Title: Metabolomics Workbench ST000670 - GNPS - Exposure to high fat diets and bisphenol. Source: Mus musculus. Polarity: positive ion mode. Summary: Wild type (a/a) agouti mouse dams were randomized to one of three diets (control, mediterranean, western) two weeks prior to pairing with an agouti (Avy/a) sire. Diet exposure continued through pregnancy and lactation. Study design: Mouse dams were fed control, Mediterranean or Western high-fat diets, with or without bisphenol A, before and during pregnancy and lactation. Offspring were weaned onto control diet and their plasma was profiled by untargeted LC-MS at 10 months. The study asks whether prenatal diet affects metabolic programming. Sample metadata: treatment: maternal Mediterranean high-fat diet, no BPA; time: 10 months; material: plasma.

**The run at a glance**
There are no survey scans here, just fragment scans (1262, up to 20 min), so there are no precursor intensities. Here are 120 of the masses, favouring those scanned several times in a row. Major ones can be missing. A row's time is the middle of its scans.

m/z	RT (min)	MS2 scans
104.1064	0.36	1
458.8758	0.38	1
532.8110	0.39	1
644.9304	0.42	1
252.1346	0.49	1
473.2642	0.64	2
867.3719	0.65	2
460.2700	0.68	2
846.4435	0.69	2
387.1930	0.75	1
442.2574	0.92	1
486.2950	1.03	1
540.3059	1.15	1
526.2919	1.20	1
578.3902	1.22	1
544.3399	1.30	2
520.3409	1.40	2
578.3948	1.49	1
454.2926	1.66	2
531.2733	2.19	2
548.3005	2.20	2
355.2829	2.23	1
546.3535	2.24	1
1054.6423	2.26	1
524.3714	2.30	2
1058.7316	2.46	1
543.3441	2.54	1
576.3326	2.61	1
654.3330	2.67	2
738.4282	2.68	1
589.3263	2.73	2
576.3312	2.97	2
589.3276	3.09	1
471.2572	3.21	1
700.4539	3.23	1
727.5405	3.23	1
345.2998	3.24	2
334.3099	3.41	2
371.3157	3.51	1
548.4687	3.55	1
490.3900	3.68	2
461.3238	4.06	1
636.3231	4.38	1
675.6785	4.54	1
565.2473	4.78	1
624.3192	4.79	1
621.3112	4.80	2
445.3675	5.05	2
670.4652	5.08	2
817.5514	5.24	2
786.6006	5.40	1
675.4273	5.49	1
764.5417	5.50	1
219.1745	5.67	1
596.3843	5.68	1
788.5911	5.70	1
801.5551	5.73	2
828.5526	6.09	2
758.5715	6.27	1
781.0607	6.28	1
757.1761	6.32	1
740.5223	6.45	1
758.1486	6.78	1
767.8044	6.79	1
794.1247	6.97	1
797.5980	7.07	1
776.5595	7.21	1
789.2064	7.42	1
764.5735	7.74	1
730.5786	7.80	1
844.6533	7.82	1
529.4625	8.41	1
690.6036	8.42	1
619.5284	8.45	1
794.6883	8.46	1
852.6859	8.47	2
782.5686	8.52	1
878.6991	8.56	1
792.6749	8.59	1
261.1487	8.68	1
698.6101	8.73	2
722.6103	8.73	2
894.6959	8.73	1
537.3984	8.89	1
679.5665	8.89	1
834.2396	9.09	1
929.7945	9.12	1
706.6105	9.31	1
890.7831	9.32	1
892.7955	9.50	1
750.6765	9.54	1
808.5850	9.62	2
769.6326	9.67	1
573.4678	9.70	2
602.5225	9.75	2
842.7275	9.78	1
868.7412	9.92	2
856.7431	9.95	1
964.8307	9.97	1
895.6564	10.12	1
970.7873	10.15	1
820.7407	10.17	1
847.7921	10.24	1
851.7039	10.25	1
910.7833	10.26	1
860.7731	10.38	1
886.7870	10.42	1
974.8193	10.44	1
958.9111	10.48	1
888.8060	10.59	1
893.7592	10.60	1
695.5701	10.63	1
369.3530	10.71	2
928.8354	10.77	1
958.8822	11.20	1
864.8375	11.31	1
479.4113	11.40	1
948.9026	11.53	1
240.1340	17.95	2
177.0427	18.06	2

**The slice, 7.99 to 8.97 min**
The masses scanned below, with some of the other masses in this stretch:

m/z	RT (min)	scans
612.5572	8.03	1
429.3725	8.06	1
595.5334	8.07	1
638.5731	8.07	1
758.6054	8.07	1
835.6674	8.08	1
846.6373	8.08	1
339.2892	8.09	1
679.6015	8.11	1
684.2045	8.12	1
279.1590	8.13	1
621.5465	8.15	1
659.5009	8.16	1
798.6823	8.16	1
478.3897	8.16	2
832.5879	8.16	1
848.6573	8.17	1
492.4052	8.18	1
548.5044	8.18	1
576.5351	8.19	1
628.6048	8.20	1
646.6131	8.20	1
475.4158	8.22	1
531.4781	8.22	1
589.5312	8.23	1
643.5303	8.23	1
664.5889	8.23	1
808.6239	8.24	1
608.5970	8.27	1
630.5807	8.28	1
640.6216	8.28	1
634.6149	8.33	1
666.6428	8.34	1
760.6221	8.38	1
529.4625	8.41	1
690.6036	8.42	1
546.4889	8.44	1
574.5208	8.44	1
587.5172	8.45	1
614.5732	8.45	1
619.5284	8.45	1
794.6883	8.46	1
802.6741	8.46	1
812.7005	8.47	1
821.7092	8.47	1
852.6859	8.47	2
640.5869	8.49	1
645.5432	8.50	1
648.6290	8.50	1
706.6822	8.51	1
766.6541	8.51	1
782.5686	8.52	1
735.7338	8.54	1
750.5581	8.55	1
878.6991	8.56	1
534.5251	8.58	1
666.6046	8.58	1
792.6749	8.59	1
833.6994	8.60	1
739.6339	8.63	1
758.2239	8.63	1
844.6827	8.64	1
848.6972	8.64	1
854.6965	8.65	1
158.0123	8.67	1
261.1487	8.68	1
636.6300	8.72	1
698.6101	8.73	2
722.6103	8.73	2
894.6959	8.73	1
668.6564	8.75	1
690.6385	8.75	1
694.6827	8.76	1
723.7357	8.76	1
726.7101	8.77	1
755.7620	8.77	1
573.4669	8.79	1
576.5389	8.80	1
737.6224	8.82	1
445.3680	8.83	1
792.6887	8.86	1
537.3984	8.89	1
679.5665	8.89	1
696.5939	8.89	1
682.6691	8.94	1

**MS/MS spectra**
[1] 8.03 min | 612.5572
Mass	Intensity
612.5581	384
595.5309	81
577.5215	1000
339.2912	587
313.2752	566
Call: Level 3: DG 16:0_18:1 | C37H70O5 | [M+NH4]+.
Peak formulas, by exact mass:
- 612.5581 C37H74NO5+ precursor
- 595.5309 C37H71O5+ (NH3 lost)
- 577.5215 C37H69O4+ (H2O + NH3 lost)
- 339.2912 C21H39O3+
- 313.2752 C19H37O3+

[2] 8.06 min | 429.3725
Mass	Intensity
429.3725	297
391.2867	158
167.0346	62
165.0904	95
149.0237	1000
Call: Ion formula probably C29H49O2+. This scan alone may not settle the call. Much of the strong signal is not assigned to this ion.

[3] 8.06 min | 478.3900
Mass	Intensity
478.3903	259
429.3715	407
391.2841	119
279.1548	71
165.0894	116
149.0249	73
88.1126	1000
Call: Ion formula probably C29H52NO4+. This scan alone may not settle the call. Estimated probability 0.81.
Peak formulas, by exact mass:
- 478.3903 C29H52NO4+ precursor
- 391.2841 C24H39O4+ (C5H13N lost)
- 149.0249 C8H5O3+
- 88.1126 C5H14N+

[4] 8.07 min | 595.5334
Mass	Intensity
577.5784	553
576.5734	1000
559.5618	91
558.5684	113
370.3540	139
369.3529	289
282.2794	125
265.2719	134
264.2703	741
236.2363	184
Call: Comes out with scan 1, and the two masses fit one molecule, C37H70O5, as [M+NH4]+ there and [M+H]+ here. The ion is then C37H71O5+.

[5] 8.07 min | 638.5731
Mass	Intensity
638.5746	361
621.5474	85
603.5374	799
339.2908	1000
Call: C39H76NO5+; most likely C39H72O5 as [M+NH4]+. No structure assigned. Estimated probability 1.00.
Peak formulas, by exact mass:
- 638.5746 C39H76NO5+ precursor
- 621.5474 C39H73O5+ (NH3 lost)
- 603.5374 C39H71O4+ (H2O + NH3 lost)
- 339.2908 C21H39O3+

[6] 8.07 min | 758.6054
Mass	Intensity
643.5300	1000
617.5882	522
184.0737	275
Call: Ion formula probably C43H85NO7P+. This scan alone may not settle the call.

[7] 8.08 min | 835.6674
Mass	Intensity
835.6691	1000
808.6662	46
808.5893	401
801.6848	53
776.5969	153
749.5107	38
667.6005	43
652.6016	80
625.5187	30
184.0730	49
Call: Composition C47H93N2NaO6P+; not identified further. This scan alone may not settle the call.

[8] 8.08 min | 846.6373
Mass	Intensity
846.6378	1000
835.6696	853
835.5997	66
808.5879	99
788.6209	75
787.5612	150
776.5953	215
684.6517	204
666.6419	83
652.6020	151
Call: Ion formula probably C48H90NNaO7P+.

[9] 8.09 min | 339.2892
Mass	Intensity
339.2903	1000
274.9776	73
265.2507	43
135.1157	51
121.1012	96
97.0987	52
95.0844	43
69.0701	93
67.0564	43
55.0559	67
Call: Composition C21H39O3+; not identified further. Possibly formed in the source.

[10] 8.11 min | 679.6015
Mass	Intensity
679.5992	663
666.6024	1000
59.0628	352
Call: Reads as inorganic or metal-containing ion. This scan alone may not settle the call. Estimated probability 0.78.

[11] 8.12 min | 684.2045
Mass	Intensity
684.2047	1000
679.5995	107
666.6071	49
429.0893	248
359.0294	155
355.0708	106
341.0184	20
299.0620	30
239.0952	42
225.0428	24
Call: Reads as siloxane background ion. Estimated probability 0.95.

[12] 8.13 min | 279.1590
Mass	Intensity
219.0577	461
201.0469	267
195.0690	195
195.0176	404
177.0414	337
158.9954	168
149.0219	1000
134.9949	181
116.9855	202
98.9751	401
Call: Composition C16H23O4+; not identified further. Possibly formed in the source. Much of the strong signal is not assigned to this ion.

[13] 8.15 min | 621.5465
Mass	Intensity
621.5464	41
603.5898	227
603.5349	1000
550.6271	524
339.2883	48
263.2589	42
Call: Ion formula probably C39H73O5+.
Peak formulas, by exact mass:
- 621.5464 C39H73O5+ precursor
- 603.5349 C39H71O4+ (H2O lost)
- 339.2883 C21H39O3+

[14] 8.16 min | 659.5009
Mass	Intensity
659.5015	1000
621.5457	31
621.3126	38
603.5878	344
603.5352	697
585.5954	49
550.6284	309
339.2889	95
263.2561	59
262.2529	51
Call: Ion formula probably C39H72KO5+.
Peak formulas, by exact mass:
- 659.5015 C39H72KO5+ precursor
- 603.5352 C39H71O4+ (HKO lost)
- 339.2889 C21H39O3+

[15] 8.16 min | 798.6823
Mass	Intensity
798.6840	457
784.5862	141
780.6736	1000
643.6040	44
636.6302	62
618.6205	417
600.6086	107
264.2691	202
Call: Composition C47H92NO8+; not identified further. Estimated probability 1.00.
Peak formulas, by exact mass:
- 798.6840 C47H92NO8+ precursor
- 780.6736 C47H90NO7+ (H2O lost)
- 636.6302 C41H82NO3+ (C6H10O5 lost)
- 618.6205 C41H80NO2+ (C6H12O6 lost)
- 600.6086 C41H78NO+ (C6H14O7 lost)
- 264.2691 C18H34N+

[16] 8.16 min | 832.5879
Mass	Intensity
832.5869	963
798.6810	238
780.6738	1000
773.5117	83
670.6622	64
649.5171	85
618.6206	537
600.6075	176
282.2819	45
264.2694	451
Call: Ion formula probably C46H84NNaO8P+. This scan alone may not settle the call.

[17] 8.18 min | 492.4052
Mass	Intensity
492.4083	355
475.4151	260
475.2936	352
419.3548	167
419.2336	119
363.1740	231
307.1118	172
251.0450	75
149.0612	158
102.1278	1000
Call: Low-mass fragments fit 102.1278 C6H16N+. No confident formula. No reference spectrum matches.

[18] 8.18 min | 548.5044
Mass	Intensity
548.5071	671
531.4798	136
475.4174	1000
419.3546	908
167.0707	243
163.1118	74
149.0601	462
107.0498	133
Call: Composition C35H66NO3+; not identified further. Estimated probability 1.00.
Peak formulas, by exact mass:
- 548.5071 C35H66NO3+ precursor
- 531.4798 C35H63O3+ (NH3 lost)
- 475.4174 C31H55O3+ (C4H11N lost)
- 419.3546 C27H47O3+ (C8H19N lost)
- 167.0707 C9H11O3+
- 163.1118 C11H15O+
- 149.0601 C9H9O2+
- 107.0498 C7H7O+

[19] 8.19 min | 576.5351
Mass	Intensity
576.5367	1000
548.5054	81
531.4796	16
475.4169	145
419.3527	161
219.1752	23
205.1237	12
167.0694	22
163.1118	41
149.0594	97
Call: Ion formula probably C37H70NO3+. Estimated probability 0.80.
Peak formulas, by exact mass:
- 576.5367 C37H70NO3+ precursor
- 548.5054 C35H66NO3+ (C2H4 lost)
- 531.4796 C35H63O3+ (C2H7N lost)
- 475.4169 C31H55O3+ (C6H15N lost)
- 419.3527 C27H47O3+ (C10H23N lost)
- 219.1752 C15H23O+
- 205.1237 C13H17O2+
- 167.0694 C9H11O3+
- 163.1118 C11H15O+
- 149.0594 C9H9O2+

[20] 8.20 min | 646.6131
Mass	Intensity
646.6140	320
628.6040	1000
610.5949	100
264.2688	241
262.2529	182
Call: C42H80NO3+; most likely C42H79NO3 as [M+H]+. No structure assigned. Estimated probability 0.99.
Peak formulas, by exact mass:
- 646.6140 C42H80NO3+ precursor
- 628.6040 C42H78NO2+ (H2O lost)
- 610.5949 C42H76NO+ (2 H2O lost)
- 264.2688 C18H34N+
- 262.2529 C18H32N+

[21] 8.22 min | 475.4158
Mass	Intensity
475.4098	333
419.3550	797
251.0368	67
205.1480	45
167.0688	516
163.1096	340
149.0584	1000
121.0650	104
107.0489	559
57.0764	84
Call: Composition C31H55O3+; not identified further. This scan alone may not settle the call.

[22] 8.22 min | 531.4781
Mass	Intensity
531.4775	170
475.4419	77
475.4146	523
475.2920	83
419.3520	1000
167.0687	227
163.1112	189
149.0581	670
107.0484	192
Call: [M+H]+ of C35H62O3; a weak lead is Irganox 1076, CCCCCCCCCCCCCCCCCCOC(=O)CCc1cc(C(C)(C)C)c(O)c(C(C)(C)C)c1 or something close to it. This scan alone may not settle the call. Estimated probability 0.56.
Peak formulas, by exact mass:
- 531.4775 C35H63O3+ precursor
- 475.4146 C31H55O3+ (C4H8 lost)
- 419.3520 C27H47O3+ (C8H16 lost)
- 163.1112 C11H15O+
- 107.0484 C7H7O+

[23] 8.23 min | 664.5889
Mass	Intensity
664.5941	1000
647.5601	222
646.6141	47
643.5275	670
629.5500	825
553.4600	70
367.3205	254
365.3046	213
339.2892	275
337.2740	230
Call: Lipid: DG 38:3 (C41H74O5, [M+NH4]+).
Peak formulas, by exact mass:
- 664.5941 C41H78NO5+ precursor
- 647.5601 C41H75O5+ (NH3 lost)
- 629.5500 C41H73O4+ (H2O + NH3 lost)
- 367.3205 C23H43O3+
- 365.3046 C23H41O3+
- 339.2892 C21H39O3+
- 337.2740 C21H37O3+

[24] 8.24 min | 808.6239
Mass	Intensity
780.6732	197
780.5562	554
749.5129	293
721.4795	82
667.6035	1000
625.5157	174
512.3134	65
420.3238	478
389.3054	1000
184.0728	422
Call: Composition C47H87NO7P+; not identified further. Estimated probability 0.99.
Peak formulas, by exact mass:
- 667.6035 C45H79O3+ (C2H8NO4P lost)
- 512.3134 C27H47NO6P+
- 389.3054 C25H41O3+
- 184.0728 C5H15NO4P+

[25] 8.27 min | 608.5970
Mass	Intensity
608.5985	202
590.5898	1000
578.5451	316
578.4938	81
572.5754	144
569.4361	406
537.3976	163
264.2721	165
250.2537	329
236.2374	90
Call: Tentatively the lipid Cer 39:1;O2 (C39H77NO3, [M+H]+). This scan alone may not settle the call. Estimated probability 0.55.
Peak formulas, by exact mass:
- 608.5985 C39H78NO3+ precursor
- 590.5898 C39H76NO2+ (H2O lost)
- 572.5754 C39H74NO+ (2 H2O lost)
- 250.2537 C17H32N+
- 236.2374 C16H30N+

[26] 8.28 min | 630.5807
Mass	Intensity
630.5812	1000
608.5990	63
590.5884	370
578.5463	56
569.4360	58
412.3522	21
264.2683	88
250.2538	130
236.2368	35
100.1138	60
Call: Comes out with scan 25, and the two masses fit one molecule, C39H77NO3, as [M+H]+ there and [M+Na]+ here. So this ion is probably C39H77NNaO3+.
Peak formulas, by exact mass:
- 630.5812 C39H77NNaO3+ precursor
- 578.5463 C35H73NNaO3+ (C4H4 lost)
- 250.2538 C17H32N+

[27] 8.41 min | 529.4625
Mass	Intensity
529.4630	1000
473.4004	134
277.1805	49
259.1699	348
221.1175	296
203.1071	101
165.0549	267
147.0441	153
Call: [M+H]+ of C35H60O3; a weak lead is CCCCCCCCCCCCCCCCCCOC(=O)C=Cc1cc(C(C)(C)C)c(O)c(C(C)(C)C)c1 or something close to it. Estimated probability 0.69.
Peak formulas, by exact mass:
- 529.4630 C35H61O3+ precursor
- 473.4004 C31H53O3+ (C4H8 lost)
- 277.1805 C17H25O3+
- 259.1699 C17H23O2+
- 221.1175 C13H17O3+
- 203.1071 C13H15O2+
- 165.0549 C9H9O3+
- 147.0441 C9H7O2+

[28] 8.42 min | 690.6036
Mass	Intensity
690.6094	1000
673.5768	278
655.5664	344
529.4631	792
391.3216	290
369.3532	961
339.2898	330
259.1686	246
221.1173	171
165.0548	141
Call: Level 3: DG 18:1_22:3 | C43H76O5 | [M+NH4]+.
Peak formulas, by exact mass:
- 690.6094 C43H80NO5+ precursor
- 673.5768 C43H77O5+ (NH3 lost)
- 655.5664 C43H75O4+ (H2O + NH3 lost)
- 529.4631 C35H61O3+ (C8H19NO2 lost)
- 391.3216 C25H43O3+
- 369.3532 C27H45+
- 339.2898 C21H39O3+
- 259.1686 C17H23O2+
- 221.1173 C13H17O3+
- 165.0548 C9H9O3+

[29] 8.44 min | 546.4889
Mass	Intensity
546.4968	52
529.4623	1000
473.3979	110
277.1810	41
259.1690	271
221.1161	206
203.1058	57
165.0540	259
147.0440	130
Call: Elutes with scan 27, and the two masses fit one molecule, C35H60O3, as [M+H]+ there and [M+NH4]+ here. That would make the ion C35H64NO3+.
Peak formulas, by exact mass:
- 529.4623 C35H61O3+ (NH3 lost)
- 473.3979 C31H53O3+ (C4H11N lost)
- 277.1810 C17H25O3+
- 259.1690 C17H23O2+
- 221.1161 C13H17O3+
- 203.1058 C13H15O2+
- 165.0540 C9H9O3+
- 147.0440 C9H7O2+

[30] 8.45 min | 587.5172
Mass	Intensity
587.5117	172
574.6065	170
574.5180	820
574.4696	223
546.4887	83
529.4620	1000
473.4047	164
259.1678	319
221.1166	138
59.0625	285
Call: Composition C37H67N2O3+; not identified further. This ion alone may not settle the call. Estimated probability 0.96.
Peak formulas, by exact mass:
- 587.5117 C37H67N2O3+ precursor
- 546.4887 C35H64NO3+ (C2H3N lost)
- 529.4620 C35H61O3+ (C2H6N2 lost)
- 259.1678 C17H23O2+
- 221.1166 C13H17O3+

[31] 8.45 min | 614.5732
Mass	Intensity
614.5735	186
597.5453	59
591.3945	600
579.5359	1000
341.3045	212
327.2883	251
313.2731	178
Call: Lipid: DG 34:0 (C37H72O5, [M+NH4]+).
Peak formulas, by exact mass:
- 614.5735 C37H76NO5+ precursor
- 597.5453 C37H73O5+ (NH3 lost)
- 579.5359 C37H71O4+ (H2O + NH3 lost)
- 341.3045 C21H41O3+
- 327.2883 C20H39O3+
- 313.2731 C19H37O3+

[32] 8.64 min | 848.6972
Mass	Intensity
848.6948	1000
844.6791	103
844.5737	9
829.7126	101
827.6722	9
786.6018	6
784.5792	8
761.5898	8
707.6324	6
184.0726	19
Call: Ion formula probably C49H95NNaO8+. This ion alone may not settle the call.

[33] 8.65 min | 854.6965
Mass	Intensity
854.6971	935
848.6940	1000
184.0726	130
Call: Ion formula probably C50H95NO7P+. What was isolated is the M+2 isotope of that ion.

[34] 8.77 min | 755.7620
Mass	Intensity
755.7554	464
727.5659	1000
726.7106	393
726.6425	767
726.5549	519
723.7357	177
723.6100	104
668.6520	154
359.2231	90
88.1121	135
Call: Losses from the precursor: CH4O to 723.7357. Low-mass fragments fit 88.1121 C5H14N+. No confident formula. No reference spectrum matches.

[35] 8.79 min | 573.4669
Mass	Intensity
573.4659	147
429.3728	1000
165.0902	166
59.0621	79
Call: Candidate ion formulas, none certain: C35H61N2O4+, score 0.15. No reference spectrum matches.

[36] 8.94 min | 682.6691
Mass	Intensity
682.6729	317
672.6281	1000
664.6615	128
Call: Composition C43H88NO4+; not identified further. Much of the strong signal is not assigned to this ion.

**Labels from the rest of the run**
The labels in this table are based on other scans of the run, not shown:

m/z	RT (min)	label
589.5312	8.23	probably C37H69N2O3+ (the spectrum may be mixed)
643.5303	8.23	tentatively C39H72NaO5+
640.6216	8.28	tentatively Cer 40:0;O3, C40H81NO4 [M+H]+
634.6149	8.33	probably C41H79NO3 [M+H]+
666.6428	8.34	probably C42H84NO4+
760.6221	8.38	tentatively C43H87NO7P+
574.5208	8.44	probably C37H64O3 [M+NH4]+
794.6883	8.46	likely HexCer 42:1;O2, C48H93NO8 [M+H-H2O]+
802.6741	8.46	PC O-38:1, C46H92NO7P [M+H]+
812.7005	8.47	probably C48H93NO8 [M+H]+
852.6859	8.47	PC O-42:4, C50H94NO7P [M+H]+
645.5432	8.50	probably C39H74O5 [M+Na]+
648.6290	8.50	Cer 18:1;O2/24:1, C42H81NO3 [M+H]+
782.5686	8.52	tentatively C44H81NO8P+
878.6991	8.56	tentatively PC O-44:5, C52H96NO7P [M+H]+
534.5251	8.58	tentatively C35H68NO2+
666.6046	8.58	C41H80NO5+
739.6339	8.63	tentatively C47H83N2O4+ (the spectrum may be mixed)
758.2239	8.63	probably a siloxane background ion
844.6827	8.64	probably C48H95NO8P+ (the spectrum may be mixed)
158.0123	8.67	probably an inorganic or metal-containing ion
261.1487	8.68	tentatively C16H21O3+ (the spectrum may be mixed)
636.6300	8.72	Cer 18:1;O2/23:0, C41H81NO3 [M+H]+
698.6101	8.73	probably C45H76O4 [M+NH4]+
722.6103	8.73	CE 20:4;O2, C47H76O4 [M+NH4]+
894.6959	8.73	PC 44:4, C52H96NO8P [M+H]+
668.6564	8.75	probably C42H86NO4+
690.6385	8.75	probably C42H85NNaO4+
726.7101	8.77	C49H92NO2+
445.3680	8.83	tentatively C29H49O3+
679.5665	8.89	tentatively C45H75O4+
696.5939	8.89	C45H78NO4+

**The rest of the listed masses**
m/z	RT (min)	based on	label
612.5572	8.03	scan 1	DG 16:0_18:1, C37H70O5 [M+NH4]+
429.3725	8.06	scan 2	tentatively C29H49O2+ (the spectrum may be mixed)
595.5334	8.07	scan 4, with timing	probably [M+H]+ of the molecule that gives 612.5572 (DG 16:0_18:1)
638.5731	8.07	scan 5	probably C39H72O5 [M+NH4]+
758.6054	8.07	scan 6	tentatively C43H85NO7P+
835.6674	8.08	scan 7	probably C47H93N2NaO6P+
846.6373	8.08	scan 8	tentatively C48H90NNaO7P+
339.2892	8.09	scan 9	probably C21H39O3+
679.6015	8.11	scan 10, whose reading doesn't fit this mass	no label
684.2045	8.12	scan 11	probably a siloxane background ion
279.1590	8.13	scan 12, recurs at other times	probably C16H23O4+ (the spectrum may be mixed) (perhaps background, or a peak's tail)
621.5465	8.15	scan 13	tentatively C39H73O5+
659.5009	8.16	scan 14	tentatively C39H72KO5+
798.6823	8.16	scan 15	C47H92NO8+
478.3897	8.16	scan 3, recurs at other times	tentatively C29H52NO4+ (perhaps background, or a peak's tail)
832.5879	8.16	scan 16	tentatively C46H84NNaO8P+
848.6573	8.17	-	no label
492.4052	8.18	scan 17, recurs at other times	no label (perhaps background, or a peak's tail)
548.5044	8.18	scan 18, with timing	probably [M+NH4]+ of the molecule that gives 531.4781 (tentatively Irganox 1076 or an isomer), usually a lab contaminant
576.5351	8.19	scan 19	tentatively C37H70NO3+
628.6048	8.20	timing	probably [M+H-H2O]+ of the molecule that gives 646.6131 (C42H79NO3)
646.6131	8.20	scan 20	probably C42H79NO3 [M+H]+
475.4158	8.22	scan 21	probably C31H55O3+
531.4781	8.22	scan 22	tentatively Irganox 1076 or an isomer, C35H62O3 [M+H]+, usually a lab contaminant
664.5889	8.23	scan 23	DG 38:3, C41H74O5 [M+NH4]+
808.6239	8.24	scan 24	C47H87NO7P+
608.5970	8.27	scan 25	tentatively Cer 39:1;O2, C39H77NO3 [M+H]+
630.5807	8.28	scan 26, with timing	probably [M+Na]+ of the molecule that gives 608.5970 (tentatively Cer 39:1;O2)
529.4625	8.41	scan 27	tentatively CCCCCCCCCCCCCCCCCCOC(=O)C=Cc1cc(C(C)(C)C)c(O)c(C(C)(C)C)c1 or an isomer, C35H60O3 [M+H]+, usually a lab contaminant
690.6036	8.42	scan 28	DG 18:1_22:3, C43H76O5 [M+NH4]+
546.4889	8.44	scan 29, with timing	probably [M+NH4]+ of the molecule that gives 529.4625 (C35H60O3), usually a lab contaminant
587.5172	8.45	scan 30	probably C37H67N2O3+
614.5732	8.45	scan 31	DG 34:0, C37H72O5 [M+NH4]+
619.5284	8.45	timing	probably [M+Na]+ of the molecule that gives 614.5732 (DG 34:0)
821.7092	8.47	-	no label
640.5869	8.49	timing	probably [M+NH4]+ of the molecule that gives 645.5432 (C39H74O5)
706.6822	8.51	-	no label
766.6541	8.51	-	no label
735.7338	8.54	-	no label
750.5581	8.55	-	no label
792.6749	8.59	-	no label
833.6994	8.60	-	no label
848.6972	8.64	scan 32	tentatively C49H95NNaO8+
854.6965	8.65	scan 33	perhaps an isotope peak of C50H95NO7P+
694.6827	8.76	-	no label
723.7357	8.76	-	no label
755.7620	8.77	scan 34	no label
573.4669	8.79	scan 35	no label
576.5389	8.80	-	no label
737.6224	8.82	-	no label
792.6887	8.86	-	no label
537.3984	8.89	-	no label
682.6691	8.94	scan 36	probably C43H88NO4+ (the spectrum may be mixed)

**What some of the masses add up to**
- At 8.03 min, 2 masses probably come from one molecule, DG 16:0_18:1 (C37H70O5): 612.5572 [M+NH4]+ and 595.5334 [M+H]+.
- At 8.20 min, 2 masses probably come from one molecule, C42H79NO3: 646.6131 [M+H]+ and 628.6048 [M+H-H2O]+.
- At 8.22 min, 2 masses probably come from one molecule, tentatively Irganox 1076 or an isomer (C35H62O3), usually a lab contaminant: 531.4781 [M+H]+ and 548.5044 [M+NH4]+.
- At 8.27 min, 2 masses probably come from one molecule, tentatively Cer 39:1;O2 (C39H77NO3): 608.5970 [M+H]+ and 630.5807 [M+Na]+.
- At 8.41 min, 2 masses probably come from one molecule, tentatively CCCCCCCCCCCCCCCCCCOC(=O)C=Cc1cc(C(C)(C)C)c(O)c(C(C)(C)C)c1 or an isomer (C35H60O3), usually a lab contaminant: 529.4625 [M+H]+ and 546.4889 [M+NH4]+.
- At 8.45 min, 2 masses probably come from one molecule, DG 34:0 (C37H72O5): 614.5732 [M+NH4]+ and 619.5284 [M+Na]+.
- At 8.50 min, 2 masses probably come from one molecule, C39H74O5: 645.5432 [M+Na]+ and 640.5869 [M+NH4]+.